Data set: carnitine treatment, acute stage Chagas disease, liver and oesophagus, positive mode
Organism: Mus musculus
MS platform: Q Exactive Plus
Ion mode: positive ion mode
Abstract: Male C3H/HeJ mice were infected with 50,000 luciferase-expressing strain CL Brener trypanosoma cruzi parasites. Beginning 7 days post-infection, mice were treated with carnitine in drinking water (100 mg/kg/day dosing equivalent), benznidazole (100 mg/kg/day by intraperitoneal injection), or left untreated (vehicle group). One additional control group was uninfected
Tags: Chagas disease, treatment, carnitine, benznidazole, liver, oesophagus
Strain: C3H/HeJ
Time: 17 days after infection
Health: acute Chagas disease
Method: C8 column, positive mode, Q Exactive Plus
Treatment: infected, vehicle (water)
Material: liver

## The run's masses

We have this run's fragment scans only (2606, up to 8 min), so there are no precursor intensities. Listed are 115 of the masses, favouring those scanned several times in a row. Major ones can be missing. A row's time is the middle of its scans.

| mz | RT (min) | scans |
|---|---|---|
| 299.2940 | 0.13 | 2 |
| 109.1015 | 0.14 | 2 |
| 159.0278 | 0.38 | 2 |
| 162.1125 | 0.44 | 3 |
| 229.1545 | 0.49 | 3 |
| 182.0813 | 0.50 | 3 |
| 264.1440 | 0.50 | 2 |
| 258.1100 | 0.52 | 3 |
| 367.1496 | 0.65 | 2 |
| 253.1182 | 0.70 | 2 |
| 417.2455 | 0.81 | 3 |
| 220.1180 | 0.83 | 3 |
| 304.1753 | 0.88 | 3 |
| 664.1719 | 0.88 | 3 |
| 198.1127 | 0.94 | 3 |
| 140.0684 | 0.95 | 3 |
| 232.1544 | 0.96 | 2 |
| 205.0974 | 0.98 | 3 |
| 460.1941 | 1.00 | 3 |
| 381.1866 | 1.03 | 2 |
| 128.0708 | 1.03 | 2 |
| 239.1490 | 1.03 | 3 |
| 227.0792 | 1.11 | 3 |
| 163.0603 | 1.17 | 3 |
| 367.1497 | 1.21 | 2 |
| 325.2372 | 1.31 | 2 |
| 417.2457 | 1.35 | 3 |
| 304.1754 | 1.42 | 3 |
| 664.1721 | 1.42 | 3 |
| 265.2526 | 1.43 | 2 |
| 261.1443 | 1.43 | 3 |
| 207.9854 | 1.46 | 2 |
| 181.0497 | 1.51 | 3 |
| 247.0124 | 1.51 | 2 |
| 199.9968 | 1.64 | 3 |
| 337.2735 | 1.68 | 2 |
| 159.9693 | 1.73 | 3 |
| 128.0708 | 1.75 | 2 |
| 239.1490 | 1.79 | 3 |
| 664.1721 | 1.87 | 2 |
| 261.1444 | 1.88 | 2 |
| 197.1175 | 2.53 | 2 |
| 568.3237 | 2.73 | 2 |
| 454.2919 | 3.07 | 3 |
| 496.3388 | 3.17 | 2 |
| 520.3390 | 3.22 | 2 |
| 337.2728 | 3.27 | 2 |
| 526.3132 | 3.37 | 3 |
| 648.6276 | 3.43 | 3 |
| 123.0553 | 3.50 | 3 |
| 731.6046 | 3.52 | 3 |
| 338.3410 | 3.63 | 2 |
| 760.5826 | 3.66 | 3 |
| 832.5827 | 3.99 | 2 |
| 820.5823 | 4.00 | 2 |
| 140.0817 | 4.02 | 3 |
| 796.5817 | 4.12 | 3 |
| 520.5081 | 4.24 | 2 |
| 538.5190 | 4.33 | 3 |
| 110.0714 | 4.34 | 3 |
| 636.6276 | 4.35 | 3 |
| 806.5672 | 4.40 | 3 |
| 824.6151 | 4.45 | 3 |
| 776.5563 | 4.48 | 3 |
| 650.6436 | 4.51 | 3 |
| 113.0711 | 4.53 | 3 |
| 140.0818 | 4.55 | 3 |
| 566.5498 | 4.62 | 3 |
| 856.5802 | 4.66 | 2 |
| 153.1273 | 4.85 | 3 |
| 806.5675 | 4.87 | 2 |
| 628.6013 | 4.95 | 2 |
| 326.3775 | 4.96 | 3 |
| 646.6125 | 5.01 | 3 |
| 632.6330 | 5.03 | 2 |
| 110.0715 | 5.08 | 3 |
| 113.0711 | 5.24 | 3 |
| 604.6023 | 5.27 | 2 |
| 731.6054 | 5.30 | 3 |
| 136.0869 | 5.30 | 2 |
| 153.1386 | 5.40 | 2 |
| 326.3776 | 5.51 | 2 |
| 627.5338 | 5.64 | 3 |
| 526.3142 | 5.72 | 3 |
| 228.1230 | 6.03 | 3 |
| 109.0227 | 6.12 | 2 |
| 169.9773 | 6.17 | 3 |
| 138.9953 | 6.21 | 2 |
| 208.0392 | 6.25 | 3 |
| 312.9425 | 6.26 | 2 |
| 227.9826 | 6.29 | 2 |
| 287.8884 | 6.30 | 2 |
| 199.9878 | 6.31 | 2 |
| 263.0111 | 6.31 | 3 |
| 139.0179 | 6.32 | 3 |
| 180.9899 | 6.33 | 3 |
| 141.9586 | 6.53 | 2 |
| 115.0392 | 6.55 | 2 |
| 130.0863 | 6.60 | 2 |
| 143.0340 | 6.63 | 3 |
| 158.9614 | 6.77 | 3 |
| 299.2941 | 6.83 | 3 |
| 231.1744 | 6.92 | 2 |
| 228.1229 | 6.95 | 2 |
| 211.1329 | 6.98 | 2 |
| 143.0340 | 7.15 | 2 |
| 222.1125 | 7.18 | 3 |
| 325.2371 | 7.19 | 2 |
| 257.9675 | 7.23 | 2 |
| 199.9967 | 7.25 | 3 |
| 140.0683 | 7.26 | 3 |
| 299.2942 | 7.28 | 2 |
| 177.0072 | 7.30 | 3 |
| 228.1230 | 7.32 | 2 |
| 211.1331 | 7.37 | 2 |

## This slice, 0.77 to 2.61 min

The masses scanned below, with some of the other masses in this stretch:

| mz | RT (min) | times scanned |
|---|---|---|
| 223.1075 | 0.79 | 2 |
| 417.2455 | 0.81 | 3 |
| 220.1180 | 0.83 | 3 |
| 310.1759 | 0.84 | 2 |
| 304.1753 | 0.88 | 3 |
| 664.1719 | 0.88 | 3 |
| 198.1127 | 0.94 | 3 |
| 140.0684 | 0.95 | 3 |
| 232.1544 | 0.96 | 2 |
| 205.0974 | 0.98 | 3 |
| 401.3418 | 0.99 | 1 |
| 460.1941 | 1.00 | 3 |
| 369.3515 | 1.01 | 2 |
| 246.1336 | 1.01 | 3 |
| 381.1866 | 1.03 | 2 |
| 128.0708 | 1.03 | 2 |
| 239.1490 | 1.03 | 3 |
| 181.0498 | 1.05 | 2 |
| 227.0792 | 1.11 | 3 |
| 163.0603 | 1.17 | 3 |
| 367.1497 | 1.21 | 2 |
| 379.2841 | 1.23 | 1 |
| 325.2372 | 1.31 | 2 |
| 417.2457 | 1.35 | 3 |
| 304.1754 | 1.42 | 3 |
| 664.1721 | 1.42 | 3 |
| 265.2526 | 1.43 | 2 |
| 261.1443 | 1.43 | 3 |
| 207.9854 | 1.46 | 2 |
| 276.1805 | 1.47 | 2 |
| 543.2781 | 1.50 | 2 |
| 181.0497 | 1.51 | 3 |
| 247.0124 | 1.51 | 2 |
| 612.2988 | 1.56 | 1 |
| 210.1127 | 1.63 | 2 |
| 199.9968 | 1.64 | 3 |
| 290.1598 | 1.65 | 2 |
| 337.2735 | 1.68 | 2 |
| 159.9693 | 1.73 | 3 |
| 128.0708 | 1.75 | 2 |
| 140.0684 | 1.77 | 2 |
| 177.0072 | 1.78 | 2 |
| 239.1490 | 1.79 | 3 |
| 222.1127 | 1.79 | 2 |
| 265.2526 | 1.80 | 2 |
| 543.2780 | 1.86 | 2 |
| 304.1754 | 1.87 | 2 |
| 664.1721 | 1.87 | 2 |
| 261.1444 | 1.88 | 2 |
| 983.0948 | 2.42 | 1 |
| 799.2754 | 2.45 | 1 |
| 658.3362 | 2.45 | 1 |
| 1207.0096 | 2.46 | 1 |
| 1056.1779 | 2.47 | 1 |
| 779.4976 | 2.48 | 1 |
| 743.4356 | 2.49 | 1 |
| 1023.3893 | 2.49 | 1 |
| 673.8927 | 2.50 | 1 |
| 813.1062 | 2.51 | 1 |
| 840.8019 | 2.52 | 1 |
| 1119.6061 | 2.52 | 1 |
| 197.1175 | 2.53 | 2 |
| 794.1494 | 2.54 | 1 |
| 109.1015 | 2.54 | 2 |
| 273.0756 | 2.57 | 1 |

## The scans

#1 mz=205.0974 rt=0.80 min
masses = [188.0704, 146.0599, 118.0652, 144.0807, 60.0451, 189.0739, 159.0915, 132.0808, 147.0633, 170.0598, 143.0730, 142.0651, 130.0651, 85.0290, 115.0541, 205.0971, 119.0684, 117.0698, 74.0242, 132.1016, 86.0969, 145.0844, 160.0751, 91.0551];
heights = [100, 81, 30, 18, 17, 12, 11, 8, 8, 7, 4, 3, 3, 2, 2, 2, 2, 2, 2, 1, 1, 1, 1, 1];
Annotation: Tryptophan, C11H12N2O2, [M+H]+, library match (level 2). SMILES NC(Cc1c[nH]c2ccccc12)C(=O)O Alternative with the same formula: O=C(O)CNCc1c[nH]c2ccccc12. Belongs to Organoheterocyclic compounds > Indoles and derivatives.
Peak assignments: 205.0971: C11H13N2O2+ (precursor); 188.0704: C11H10NO2+ loss of NH3; 170.0598: C11H8NO+ loss of H2O + NH3; 160.0751: C10H10NO+ loss of CH3NO; 159.0915: C10H11N2+ loss of CH2O2; 146.0599: C9H8NO+ loss of C2H5NO; 144.0807: C10H10N+ loss of CH3NO2; 142.0651: C10H8N+ loss of CH5NO2; 132.0808: C9H10N+ loss of C2H3NO2; 130.0651: C9H8N+ loss of C2H5NO2; 118.0652: C8H8N+ loss of C3H5NO2; 117.0698: C9H9+ loss of C2H4N2O2; 115.0541: C9H7+ loss of C2H6N2O2; 91.0551: C7H7+ loss of C4H6N2O2; 74.0242: C2H4NO2+ loss of C9H9N

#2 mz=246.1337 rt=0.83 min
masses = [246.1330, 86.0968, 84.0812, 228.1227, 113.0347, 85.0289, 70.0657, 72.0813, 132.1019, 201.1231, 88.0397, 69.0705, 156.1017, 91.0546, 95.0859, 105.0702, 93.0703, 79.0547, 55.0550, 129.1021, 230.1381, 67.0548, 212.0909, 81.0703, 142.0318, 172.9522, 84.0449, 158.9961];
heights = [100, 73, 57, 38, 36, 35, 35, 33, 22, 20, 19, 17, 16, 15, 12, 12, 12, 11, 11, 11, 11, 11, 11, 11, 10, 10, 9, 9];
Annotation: Ion formula probably C11H20NO5+. This ion alone may not settle the call. Confidence 0.81.
Peak assignments: 246.1330: C11H20NO5+ (precursor); 228.1227: C11H18NO4+ loss of H2O; 212.0909: C10H14NO4+; 156.1017: C8H14NO2+ loss of C3H6O3; 132.1019: C6H14NO2+ loss of C5H6O3; 105.0702: C8H9+; 95.0859: C7H11+ loss of C4H9NO5; 93.0703: C7H9+ loss of C4H11NO5; 91.0546: C7H7+; 88.0397: C3H6NO2+ loss of C8H14O3; 86.0968: C5H12N+ loss of C6H8O5; 85.0289: C4H5O2+ loss of C7H15NO3; 84.0812: C5H10N+ loss of C6H10O5; 84.0449: C4H6NO+ loss of C7H14O4; 81.0703: C6H9+ loss of C5H11NO5; 79.0547: C6H7+ loss of C5H13NO5; 72.0813: C4H10N+ loss of C7H10O5; 70.0657: C4H8N+ loss of C7H12O5; 69.0705: C5H9+ loss of C6H11NO5; 67.0548: C5H7+ loss of C6H13NO5; 55.0550: C4H7+ loss of C7H13NO5

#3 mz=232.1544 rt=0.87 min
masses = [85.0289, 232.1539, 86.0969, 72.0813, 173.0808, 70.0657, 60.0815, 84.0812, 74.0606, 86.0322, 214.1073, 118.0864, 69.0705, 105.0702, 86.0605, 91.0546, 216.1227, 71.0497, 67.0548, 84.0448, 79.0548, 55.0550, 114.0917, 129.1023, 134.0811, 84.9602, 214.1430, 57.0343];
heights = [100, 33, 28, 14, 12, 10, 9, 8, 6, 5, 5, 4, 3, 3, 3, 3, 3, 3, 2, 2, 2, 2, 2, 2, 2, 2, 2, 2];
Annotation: Lipid: CAR 4:0 (C11H21NO4, [M+H]+).
Peak assignments: 232.1539: C11H22NO4+ (precursor); 173.0808: C8H13O4+ loss of C3H9N; 118.0864: C5H12NO2+ loss of C6H10O2; 86.0969: C5H12N+ loss of C6H10O4; 85.0289: C4H5O2+ loss of C7H17NO2; 84.0812: C5H10N+ loss of C6H12O4; 74.0606: C3H8NO+ loss of C8H14O3; 72.0813: C4H10N+ loss of C7H12O4; 70.0657: C4H8N+ loss of C7H14O4; 60.0815: C3H10N+ loss of C8H12O4

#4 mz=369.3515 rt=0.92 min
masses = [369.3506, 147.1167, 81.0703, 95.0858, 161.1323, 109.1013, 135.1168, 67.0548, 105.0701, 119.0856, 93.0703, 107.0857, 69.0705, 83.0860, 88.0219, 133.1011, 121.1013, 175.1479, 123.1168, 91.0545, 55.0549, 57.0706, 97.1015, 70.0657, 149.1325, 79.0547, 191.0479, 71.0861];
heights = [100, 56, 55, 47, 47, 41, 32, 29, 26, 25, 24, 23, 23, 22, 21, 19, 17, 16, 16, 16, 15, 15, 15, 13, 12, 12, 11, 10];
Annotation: Precursor ion composition C27H45+; no structure assigned.
Peak assignments: 369.3506: C27H45+ (precursor); 175.1479: C13H19+ loss of C14H26; 161.1323: C12H17+; 149.1325: C11H17+; 147.1167: C11H15+; 135.1168: C10H15+; 133.1011: C10H13+; 123.1168: C9H15+; 121.1013: C9H13+; 119.0856: C9H11+; 109.1013: C8H13+; 107.0857: C8H11+; 105.0701: C8H9+; 97.1015: C7H13+; 95.0858: C7H11+; 93.0703: C7H9+; 91.0545: C7H7+; 83.0860: C6H11+; 81.0703: C6H9+; 79.0547: C6H7+; 71.0861: C5H11+; 69.0705: C5H9+; 67.0548: C5H7+; 57.0706: C4H9+; 55.0549: C4H7+

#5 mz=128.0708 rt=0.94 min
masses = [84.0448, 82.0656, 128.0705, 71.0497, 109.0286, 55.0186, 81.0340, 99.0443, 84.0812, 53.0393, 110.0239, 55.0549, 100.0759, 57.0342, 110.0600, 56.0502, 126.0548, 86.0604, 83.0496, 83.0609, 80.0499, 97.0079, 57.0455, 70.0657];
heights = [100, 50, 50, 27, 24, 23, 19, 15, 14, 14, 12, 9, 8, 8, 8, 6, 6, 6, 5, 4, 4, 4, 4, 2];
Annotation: Ion formula C6H10NO2+; adduct and structure open. Confidence 1.00.
Peak assignments: 128.0705: C6H10NO2+ (precursor); 110.0600: C6H8NO+ loss of H2O; 100.0759: C5H10NO+ loss of CO; 99.0443: C5H7O2+ loss of CH3N; 86.0604: C4H8NO+ loss of C2H2O; 84.0812: C5H10N+ loss of CO2; 84.0448: C4H6NO+ loss of C2H4O; 83.0496: C5H7O+ loss of CH3NO; 82.0656: C5H8N+ loss of CH2O2; 81.0340: C5H5O+ loss of CH5NO; 80.0499: C5H6N+ loss of CH4O2; 71.0497: C4H7O+ loss of C2H3NO; 57.0342: C3H5O+ loss of C3H5NO; 56.0502: C3H6N+ loss of C3H4O2; 55.0549: C4H7+ loss of C2H3NO2; 55.0186: C3H3O+ loss of C3H7NO; 53.0393: C4H5+ loss of C2H5NO2

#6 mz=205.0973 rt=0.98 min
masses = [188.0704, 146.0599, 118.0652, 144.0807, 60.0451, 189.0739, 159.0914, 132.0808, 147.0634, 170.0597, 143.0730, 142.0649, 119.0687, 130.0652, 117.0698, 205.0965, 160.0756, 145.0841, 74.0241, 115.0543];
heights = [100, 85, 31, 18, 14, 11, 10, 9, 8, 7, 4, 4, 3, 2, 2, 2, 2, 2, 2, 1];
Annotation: [M+H]+ of Tryptophan (C11H12N2O2); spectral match. NC(Cc1c[nH]c2ccccc12)C(=O)O The spectrum does not separate it from O=C(O)CNCc1c[nH]c2ccccc12. Belongs to Organoheterocyclic compounds / Indoles and derivatives.
Peak assignments: 205.0965: C11H13N2O2+ (precursor); 188.0704: C11H10NO2+ loss of NH3; 170.0597: C11H8NO+ loss of H2O + NH3; 160.0756: C10H10NO+ loss of CH3NO; 159.0914: C10H11N2+ loss of CH2O2; 146.0599: C9H8NO+ loss of C2H5NO; 144.0807: C10H10N+ loss of CH3NO2; 142.0649: C10H8N+ loss of CH5NO2; 132.0808: C9H10N+ loss of C2H3NO2; 130.0652: C9H8N+ loss of C2H5NO2; 118.0652: C8H8N+ loss of C3H5NO2; 117.0698: C9H9+ loss of C2H4N2O2; 115.0543: C9H7+ loss of C2H6N2O2; 74.0241: C2H4NO2+ loss of C9H9N

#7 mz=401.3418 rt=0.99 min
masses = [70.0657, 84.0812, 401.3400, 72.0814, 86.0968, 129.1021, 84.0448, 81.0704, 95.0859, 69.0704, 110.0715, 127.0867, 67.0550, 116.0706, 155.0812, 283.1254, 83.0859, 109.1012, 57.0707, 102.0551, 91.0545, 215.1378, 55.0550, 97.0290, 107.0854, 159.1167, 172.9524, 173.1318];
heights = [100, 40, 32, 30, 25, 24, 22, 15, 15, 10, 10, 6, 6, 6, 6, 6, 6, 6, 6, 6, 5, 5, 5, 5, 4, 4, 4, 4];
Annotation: Fragments with one fitting formula: 116.0706 C5H10NO2+, 109.1012 C8H13+, 102.0551 C4H8NO2+, 95.0859 C7H11+, 91.0545 C7H7+, 86.0968 C5H12N+, 84.0812 C5H10N+, 84.0448 C4H6NO+, 83.0859 C6H11+, 81.0704 C6H9+, 72.0814 C4H10N+, 70.0657 C4H8N+, 69.0704 C5H9+, 67.0550 C5H7+, 57.0707 C4H9+. No confident formula. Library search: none.

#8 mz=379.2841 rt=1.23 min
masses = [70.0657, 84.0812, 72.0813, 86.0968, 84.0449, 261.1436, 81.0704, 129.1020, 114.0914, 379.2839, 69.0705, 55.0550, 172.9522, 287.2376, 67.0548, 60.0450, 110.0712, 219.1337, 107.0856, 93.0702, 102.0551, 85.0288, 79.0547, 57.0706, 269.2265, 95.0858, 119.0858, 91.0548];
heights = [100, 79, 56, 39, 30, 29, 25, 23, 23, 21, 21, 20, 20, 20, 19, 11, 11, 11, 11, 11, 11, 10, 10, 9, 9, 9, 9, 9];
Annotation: Fragments with one fitting formula: 119.0858 C9H11+, 110.0712 C5H8N3+, 107.0856 C8H11+, 102.0551 C4H8NO2+, 95.0858 C7H11+, 93.0702 C7H9+, 91.0548 C7H7+, 86.0968 C5H12N+, 85.0288 C4H5O2+, 84.0812 C5H10N+, 84.0449 C4H6NO+, 81.0704 C6H9+, 79.0547 C6H7+, 72.0813 C4H10N+, 70.0657 C4H8N+, 69.0705 C5H9+, 67.0548 C5H7+, 60.0450 C2H6NO+, 57.0706 C4H9+, 55.0550 C4H7+. No confident formula. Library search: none.

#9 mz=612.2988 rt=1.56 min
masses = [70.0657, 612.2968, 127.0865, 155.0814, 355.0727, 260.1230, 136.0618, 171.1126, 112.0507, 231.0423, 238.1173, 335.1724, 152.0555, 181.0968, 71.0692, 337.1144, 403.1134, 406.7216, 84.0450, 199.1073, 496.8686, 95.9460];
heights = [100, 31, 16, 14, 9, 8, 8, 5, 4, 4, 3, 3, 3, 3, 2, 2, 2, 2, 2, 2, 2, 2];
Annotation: Ion C26H42N7O10+, likely [M+H]+ of C26H41N7O10; structure open. Confidence 0.80. Class: Polypeptides.
Peak assignments: 612.2968: C26H42N7O10+ (precursor); 171.1126: C8H15N2O2+; 155.0814: C7H11N2O2+; 136.0618: C5H6N5+; 127.0865: C6H11N2O+; 112.0507: C4H6N3O+; 70.0657: C4H8N+

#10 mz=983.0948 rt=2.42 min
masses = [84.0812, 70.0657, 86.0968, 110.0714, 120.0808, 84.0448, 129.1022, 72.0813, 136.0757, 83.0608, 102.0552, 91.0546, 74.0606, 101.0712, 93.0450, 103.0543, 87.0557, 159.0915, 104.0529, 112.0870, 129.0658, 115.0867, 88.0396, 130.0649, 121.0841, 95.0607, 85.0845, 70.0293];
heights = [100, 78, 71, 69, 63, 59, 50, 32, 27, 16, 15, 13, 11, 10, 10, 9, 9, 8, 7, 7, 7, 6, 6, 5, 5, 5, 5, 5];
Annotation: Fragments with one fitting formula: 159.0915 C10H11N2+, 130.0649 C9H8N+, 129.0658 C5H9N2O2+, 120.0808 C8H10N+, 115.0867 C5H11N2O+, 103.0543 C8H7+, 102.0552 C4H8NO2+, 101.0712 C4H9N2O+, 93.0450 C5H5N2+, 91.0546 C7H7+, 88.0396 C3H6NO2+, 87.0557 C3H7N2O+, 86.0968 C5H12N+, 84.0812 C5H10N+, 84.0448 C4H6NO+, 83.0608 C4H7N2+, 74.0606 C3H8NO+, 72.0813 C4H10N+, 70.0657 C4H8N+. No confident formula. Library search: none.

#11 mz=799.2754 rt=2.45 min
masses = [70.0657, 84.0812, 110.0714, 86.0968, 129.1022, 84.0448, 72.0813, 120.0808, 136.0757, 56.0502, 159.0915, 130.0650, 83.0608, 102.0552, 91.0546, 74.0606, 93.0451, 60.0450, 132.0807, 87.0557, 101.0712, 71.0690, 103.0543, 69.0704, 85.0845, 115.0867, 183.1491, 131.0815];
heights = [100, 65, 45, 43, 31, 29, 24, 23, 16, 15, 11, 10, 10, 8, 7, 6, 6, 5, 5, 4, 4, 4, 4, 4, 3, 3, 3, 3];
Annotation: Fragments with one fitting formula: 159.0915 C10H11N2+, 132.0807 C9H10N+, 130.0650 C9H8N+, 120.0808 C8H10N+, 102.0552 C4H8NO2+, 93.0451 C5H5N2+, 91.0546 C7H7+, 86.0968 C5H12N+, 84.0812 C5H10N+, 84.0448 C4H6NO+, 83.0608 C4H7N2+, 74.0606 C3H8NO+, 72.0813 C4H10N+, 70.0657 C4H8N+, 60.0450 C2H6NO+, 56.0502 C3H6N+. No confident formula. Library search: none.

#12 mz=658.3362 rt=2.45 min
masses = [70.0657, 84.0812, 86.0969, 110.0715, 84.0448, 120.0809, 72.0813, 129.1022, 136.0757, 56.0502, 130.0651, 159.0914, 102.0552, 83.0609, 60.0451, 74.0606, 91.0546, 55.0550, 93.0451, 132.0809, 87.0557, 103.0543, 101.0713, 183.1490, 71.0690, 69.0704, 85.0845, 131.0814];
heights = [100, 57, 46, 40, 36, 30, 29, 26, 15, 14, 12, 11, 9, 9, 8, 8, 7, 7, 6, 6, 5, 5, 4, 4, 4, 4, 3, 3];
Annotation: Fragments with one fitting formula: 159.0914 C10H11N2+, 132.0809 C9H10N+, 130.0651 C9H8N+, 120.0809 C8H10N+, 103.0543 C8H7+, 102.0552 C4H8NO2+, 93.0451 C5H5N2+, 91.0546 C7H7+, 87.0557 C3H7N2O+, 86.0969 C5H12N+, 84.0812 C5H10N+, 84.0448 C4H6NO+, 83.0609 C4H7N2+, 74.0606 C3H8NO+, 72.0813 C4H10N+, 70.0657 C4H8N+, 60.0451 C2H6NO+, 56.0502 C3H6N+, 55.0550 C4H7+. No confident formula. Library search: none.

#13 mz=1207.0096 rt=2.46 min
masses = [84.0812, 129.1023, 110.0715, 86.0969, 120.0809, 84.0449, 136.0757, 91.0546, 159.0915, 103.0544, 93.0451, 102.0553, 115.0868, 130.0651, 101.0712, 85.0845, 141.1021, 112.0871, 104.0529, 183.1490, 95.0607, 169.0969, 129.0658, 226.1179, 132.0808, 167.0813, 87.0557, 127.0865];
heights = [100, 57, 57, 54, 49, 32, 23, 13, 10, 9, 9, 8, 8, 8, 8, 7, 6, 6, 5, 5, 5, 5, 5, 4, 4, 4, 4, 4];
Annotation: Fragments with one fitting formula: 159.0915 C10H11N2+, 130.0651 C9H8N+, 120.0809 C8H10N+, 115.0868 C5H11N2O+, 103.0544 C8H7+, 102.0553 C4H8NO2+, 101.0712 C4H9N2O+, 93.0451 C5H5N2+, 91.0546 C7H7+, 86.0969 C5H12N+, 84.0812 C5H10N+, 84.0449 C4H6NO+. No confident formula. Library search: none.

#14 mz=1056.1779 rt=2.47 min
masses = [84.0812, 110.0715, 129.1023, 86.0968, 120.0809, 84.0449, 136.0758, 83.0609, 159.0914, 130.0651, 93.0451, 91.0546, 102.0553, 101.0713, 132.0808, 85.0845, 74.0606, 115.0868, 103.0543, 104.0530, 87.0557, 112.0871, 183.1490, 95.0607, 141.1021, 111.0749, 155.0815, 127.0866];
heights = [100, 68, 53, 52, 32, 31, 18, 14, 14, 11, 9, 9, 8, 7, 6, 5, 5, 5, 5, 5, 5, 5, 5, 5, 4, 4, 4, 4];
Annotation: Fragments with one fitting formula: 159.0914 C10H11N2+, 132.0808 C9H10N+, 130.0651 C9H8N+, 120.0809 C8H10N+, 115.0868 C5H11N2O+, 103.0543 C8H7+, 102.0553 C4H8NO2+, 101.0713 C4H9N2O+, 93.0451 C5H5N2+, 91.0546 C7H7+, 87.0557 C3H7N2O+, 86.0968 C5H12N+, 84.0812 C5H10N+, 84.0449 C4H6NO+, 83.0609 C4H7N2+, 74.0606 C3H8NO+. No confident formula. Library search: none.

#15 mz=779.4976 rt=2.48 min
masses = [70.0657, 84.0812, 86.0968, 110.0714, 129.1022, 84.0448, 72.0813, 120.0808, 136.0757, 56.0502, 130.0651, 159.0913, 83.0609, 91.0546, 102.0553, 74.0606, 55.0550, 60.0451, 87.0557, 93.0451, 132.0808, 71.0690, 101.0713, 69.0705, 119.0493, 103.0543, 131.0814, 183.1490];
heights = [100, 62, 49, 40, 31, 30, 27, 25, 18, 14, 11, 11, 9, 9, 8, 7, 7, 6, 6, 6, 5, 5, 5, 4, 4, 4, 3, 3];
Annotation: Fragments with one fitting formula: 159.0913 C10H11N2+, 132.0808 C9H10N+, 130.0651 C9H8N+, 120.0808 C8H10N+, 102.0553 C4H8NO2+, 93.0451 C5H5N2+, 91.0546 C7H7+, 87.0557 C3H7N2O+, 86.0968 C5H12N+, 84.0812 C5H10N+, 84.0448 C4H6NO+, 83.0609 C4H7N2+, 74.0606 C3H8NO+, 72.0813 C4H10N+, 70.0657 C4H8N+, 60.0451 C2H6NO+, 56.0502 C3H6N+, 55.0550 C4H7+. No confident formula. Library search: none.

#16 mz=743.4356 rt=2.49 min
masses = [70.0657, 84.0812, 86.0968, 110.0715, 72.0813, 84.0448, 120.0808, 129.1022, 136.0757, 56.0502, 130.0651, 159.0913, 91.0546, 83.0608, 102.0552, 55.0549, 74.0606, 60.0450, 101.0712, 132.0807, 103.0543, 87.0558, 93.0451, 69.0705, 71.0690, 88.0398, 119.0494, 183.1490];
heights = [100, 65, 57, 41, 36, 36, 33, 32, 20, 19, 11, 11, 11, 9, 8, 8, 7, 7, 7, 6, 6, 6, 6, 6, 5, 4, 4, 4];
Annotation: Fragments with one fitting formula: 159.0913 C10H11N2+, 132.0807 C9H10N+, 130.0651 C9H8N+, 120.0808 C8H10N+, 103.0543 C8H7+, 102.0552 C4H8NO2+, 101.0712 C4H9N2O+, 93.0451 C5H5N2+, 91.0546 C7H7+, 87.0558 C3H7N2O+, 86.0968 C5H12N+, 84.0812 C5H10N+, 84.0448 C4H6NO+, 83.0608 C4H7N2+, 74.0606 C3H8NO+, 72.0813 C4H10N+, 70.0657 C4H8N+, 69.0705 C5H9+, 60.0450 C2H6NO+, 56.0502 C3H6N+, 55.0549 C4H7+. No confident formula. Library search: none.

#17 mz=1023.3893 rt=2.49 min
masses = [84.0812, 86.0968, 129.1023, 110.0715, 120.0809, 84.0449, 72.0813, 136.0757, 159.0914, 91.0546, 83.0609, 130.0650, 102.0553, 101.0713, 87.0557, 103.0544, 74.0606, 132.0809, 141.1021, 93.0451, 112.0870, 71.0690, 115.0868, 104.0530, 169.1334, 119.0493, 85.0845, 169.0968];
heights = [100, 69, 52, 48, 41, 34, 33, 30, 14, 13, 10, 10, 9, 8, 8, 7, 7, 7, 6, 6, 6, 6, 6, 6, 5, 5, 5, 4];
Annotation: Fragments with one fitting formula: 159.0914 C10H11N2+, 132.0809 C9H10N+, 130.0650 C9H8N+, 120.0809 C8H10N+, 115.0868 C5H11N2O+, 103.0544 C8H7+, 102.0553 C4H8NO2+, 101.0713 C4H9N2O+, 93.0451 C5H5N2+, 91.0546 C7H7+, 87.0557 C3H7N2O+, 86.0968 C5H12N+, 84.0812 C5H10N+, 84.0449 C4H6NO+, 83.0609 C4H7N2+, 74.0606 C3H8NO+, 72.0813 C4H10N+. No confident formula. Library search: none.

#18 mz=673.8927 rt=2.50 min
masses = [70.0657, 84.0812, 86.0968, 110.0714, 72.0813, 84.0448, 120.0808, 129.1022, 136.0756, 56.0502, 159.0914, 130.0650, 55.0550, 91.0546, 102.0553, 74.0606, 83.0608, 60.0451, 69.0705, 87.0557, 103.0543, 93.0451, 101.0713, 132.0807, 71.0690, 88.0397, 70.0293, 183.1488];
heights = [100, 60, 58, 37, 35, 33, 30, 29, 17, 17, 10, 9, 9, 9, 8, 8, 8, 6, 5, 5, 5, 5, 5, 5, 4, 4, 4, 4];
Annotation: Fragments with one fitting formula: 159.0914 C10H11N2+, 130.0650 C9H8N+, 120.0808 C8H10N+, 103.0543 C8H7+, 102.0553 C4H8NO2+, 93.0451 C5H5N2+, 91.0546 C7H7+, 87.0557 C3H7N2O+, 86.0968 C5H12N+, 84.0812 C5H10N+, 84.0448 C4H6NO+, 83.0608 C4H7N2+, 74.0606 C3H8NO+, 72.0813 C4H10N+, 70.0657 C4H8N+, 69.0705 C5H9+, 60.0451 C2H6NO+, 56.0502 C3H6N+, 55.0550 C4H7+. No confident formula. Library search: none.

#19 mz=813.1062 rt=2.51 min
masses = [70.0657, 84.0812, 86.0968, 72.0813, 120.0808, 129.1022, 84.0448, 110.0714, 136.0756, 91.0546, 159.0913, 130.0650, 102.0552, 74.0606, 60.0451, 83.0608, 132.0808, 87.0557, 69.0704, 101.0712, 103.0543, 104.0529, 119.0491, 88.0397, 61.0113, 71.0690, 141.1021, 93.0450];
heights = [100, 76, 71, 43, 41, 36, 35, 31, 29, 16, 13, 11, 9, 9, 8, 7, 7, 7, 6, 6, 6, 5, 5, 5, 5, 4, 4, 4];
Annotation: Fragments with one fitting formula: 159.0913 C10H11N2+, 132.0808 C9H10N+, 130.0650 C9H8N+, 120.0808 C8H10N+, 103.0543 C8H7+, 102.0552 C4H8NO2+, 101.0712 C4H9N2O+, 91.0546 C7H7+, 88.0397 C3H6NO2+, 87.0557 C3H7N2O+, 86.0968 C5H12N+, 84.0812 C5H10N+, 84.0448 C4H6NO+, 83.0608 C4H7N2+, 74.0606 C3H8NO+, 72.0813 C4H10N+, 70.0657 C4H8N+, 69.0704 C5H9+, 60.0451 C2H6NO+. No confident formula. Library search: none.

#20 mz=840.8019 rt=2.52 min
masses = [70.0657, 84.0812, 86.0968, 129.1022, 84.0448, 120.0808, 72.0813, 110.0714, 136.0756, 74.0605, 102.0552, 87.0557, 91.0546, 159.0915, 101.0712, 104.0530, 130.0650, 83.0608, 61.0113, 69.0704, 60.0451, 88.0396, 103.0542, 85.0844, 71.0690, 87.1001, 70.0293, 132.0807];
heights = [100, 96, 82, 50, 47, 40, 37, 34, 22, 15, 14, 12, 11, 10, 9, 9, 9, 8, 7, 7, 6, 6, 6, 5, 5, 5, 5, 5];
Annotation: Fragments with one fitting formula: 159.0915 C10H11N2+, 130.0650 C9H8N+, 120.0808 C8H10N+, 103.0542 C8H7+, 102.0552 C4H8NO2+, 101.0712 C4H9N2O+, 91.0546 C7H7+, 88.0396 C3H6NO2+, 87.0557 C3H7N2O+, 86.0968 C5H12N+, 84.0812 C5H10N+, 84.0448 C4H6NO+, 83.0608 C4H7N2+, 74.0605 C3H8NO+, 72.0813 C4H10N+, 70.0657 C4H8N+, 69.0704 C5H9+, 60.0451 C2H6NO+. No confident formula. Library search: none.

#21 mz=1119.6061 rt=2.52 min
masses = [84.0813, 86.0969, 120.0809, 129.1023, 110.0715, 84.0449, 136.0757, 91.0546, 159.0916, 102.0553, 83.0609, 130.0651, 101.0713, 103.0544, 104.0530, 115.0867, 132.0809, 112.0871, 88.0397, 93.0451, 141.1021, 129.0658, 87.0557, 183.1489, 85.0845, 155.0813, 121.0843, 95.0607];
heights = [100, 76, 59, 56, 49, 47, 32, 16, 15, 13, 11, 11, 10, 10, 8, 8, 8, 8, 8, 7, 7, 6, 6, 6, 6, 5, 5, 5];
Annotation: Fragments with one fitting formula: 159.0916 C10H11N2+, 132.0809 C9H10N+, 130.0651 C9H8N+, 129.0658 C5H9N2O2+, 120.0809 C8H10N+, 115.0867 C5H11N2O+, 103.0544 C8H7+, 102.0553 C4H8NO2+, 101.0713 C4H9N2O+, 93.0451 C5H5N2+, 91.0546 C7H7+, 88.0397 C3H6NO2+, 87.0557 C3H7N2O+, 86.0969 C5H12N+, 84.0813 C5H10N+, 84.0449 C4H6NO+, 83.0609 C4H7N2+. No confident formula. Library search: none.

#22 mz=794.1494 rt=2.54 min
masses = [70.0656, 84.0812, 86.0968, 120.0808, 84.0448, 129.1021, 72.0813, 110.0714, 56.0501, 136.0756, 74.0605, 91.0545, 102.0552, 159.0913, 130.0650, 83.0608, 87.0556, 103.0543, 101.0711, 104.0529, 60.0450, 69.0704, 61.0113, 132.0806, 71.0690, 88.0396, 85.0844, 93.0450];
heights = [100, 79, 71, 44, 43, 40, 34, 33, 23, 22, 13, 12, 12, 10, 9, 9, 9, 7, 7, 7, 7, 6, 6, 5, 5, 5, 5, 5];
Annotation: Fragments with one fitting formula: 159.0913 C10H11N2+, 132.0806 C9H10N+, 130.0650 C9H8N+, 120.0808 C8H10N+, 103.0543 C8H7+, 102.0552 C4H8NO2+, 101.0711 C4H9N2O+, 91.0545 C7H7+, 87.0556 C3H7N2O+, 86.0968 C5H12N+, 84.0812 C5H10N+, 84.0448 C4H6NO+, 83.0608 C4H7N2+, 74.0605 C3H8NO+, 72.0813 C4H10N+, 70.0656 C4H8N+, 69.0704 C5H9+, 60.0450 C2H6NO+, 56.0501 C3H6N+. No confident formula. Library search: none.

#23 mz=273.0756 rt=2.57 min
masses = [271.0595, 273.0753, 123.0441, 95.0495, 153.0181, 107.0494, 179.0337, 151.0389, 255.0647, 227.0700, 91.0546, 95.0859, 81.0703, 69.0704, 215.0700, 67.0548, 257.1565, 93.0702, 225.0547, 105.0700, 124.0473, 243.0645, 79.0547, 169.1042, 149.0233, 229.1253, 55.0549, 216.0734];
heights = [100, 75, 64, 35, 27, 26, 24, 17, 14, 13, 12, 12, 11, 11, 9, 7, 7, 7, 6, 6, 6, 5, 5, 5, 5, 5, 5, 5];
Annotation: Ion C15H13O5+, likely [M+H]+ of C15H12O5; structure open. Confidence 0.98. Class: Isoflavonoids.
Structure candidates for C15H12O5 [M+H]+, most likely first: BIDD:ER0071, O=C1c2c(O)cc(O)cc2OCC1c1ccc(O)cc1 (0.13); 6-Hydroxydihydrodaidzein, O=C1c2cc(O)c(O)cc2OCC1c1ccc(O)cc1 (0.10); 8-Hydroxydihydrodaidzein, O=C1c2ccc(O)c(O)c2OCC1c1ccc(O)cc1 (0.04); O=C1c2ccc(O)c(O)c2OC1Cc1ccc(O)cc1 (0.04); something else (0.69)
Peak assignments: 273.0753: C15H13O5+ (precursor); 255.0647: C15H11O4+ loss of H2O; 243.0645: C14H11O4+ loss of CH2O; 227.0700: C14H11O3+ loss of CH2O2; 225.0547: C14H9O3+ loss of CH4O2; 215.0700: C13H11O3+ loss of C2H2O2; 179.0337: C9H7O4+ loss of C6H6O; 153.0181: C7H5O4+ loss of C8H8O; 151.0389: C8H7O3+ loss of C7H6O2; 149.0233: C8H5O3+ loss of C7H8O2; 123.0441: C7H7O2+ loss of C8H6O3; 107.0494: C7H7O+ loss of C8H6O4; 105.0700: C8H9+ loss of C7H4O5; 95.0495: C6H7O+ loss of C9H6O4; 93.0702: C7H9+ loss of C8H4O5; 91.0546: C7H7+ loss of C8H6O5; 79.0547: C6H7+ loss of C9H6O5; 67.0548: C5H7+; 55.0549: C4H7+

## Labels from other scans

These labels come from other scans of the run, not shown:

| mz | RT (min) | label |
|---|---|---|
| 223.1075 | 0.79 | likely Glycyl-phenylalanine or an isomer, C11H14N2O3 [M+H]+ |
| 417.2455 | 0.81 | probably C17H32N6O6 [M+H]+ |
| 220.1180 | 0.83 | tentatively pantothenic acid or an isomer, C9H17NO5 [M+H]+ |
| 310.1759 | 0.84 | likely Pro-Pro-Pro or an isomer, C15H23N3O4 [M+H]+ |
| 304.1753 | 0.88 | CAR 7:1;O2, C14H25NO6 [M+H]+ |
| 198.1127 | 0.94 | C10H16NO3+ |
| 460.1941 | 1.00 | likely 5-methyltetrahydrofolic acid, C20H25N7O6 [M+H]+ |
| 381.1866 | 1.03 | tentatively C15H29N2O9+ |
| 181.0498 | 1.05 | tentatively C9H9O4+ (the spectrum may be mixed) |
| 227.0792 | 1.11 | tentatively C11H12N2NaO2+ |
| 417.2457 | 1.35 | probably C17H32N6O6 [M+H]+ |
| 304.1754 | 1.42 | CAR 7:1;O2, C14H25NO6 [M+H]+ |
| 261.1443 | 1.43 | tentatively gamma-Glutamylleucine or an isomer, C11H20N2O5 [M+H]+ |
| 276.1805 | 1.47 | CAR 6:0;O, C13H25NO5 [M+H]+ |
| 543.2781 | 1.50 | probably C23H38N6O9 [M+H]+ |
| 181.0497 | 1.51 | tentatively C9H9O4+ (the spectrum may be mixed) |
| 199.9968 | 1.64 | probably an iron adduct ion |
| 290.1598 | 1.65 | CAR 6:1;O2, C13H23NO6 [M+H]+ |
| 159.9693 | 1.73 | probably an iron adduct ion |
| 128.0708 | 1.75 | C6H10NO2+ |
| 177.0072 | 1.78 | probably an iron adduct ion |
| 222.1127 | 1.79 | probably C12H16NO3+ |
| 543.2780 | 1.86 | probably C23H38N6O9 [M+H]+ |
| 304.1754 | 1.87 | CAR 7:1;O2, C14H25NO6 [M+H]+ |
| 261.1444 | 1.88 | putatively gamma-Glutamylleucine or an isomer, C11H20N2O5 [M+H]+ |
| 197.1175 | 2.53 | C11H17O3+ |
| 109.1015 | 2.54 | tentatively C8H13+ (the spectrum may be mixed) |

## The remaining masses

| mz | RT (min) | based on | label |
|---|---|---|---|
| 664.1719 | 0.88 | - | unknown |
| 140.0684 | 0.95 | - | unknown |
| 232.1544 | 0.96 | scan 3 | CAR 4:0, C11H21NO4 [M+H]+ |
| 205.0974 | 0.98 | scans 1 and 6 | putatively Tryptophan or an isomer, C11H12N2O2 [M+H]+ |
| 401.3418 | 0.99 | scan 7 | unknown |
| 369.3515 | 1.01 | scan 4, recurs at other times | C27H45+ (perhaps background, or a peak's tail) |
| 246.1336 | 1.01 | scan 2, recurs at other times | tentatively C11H20NO5+ (perhaps background, or a peak's tail) |
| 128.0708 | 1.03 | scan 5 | C6H10NO2+ |
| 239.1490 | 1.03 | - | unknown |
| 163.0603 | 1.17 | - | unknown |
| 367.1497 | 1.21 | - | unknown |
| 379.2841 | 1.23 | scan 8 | unknown |
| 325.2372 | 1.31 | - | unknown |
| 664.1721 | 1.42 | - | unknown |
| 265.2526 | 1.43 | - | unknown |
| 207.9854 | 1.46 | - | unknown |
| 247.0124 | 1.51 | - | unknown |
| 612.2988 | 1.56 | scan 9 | probably C26H41N7O10 [M+H]+ |
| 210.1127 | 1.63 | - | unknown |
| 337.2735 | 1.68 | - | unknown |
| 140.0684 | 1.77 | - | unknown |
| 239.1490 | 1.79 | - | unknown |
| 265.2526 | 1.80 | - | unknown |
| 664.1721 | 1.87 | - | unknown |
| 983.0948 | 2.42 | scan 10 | unknown |
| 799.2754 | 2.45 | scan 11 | unknown |
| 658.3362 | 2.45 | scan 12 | unknown |
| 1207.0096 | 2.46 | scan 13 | unknown |
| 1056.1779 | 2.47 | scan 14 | unknown |
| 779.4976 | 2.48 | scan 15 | unknown |
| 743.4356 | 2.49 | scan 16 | unknown |
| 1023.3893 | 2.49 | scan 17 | unknown |
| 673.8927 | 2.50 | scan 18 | unknown |
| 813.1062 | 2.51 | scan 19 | unknown |
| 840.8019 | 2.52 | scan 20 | unknown |
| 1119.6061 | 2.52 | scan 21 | unknown |
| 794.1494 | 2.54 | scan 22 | unknown |
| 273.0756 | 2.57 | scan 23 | probably C15H12O5 [M+H]+ |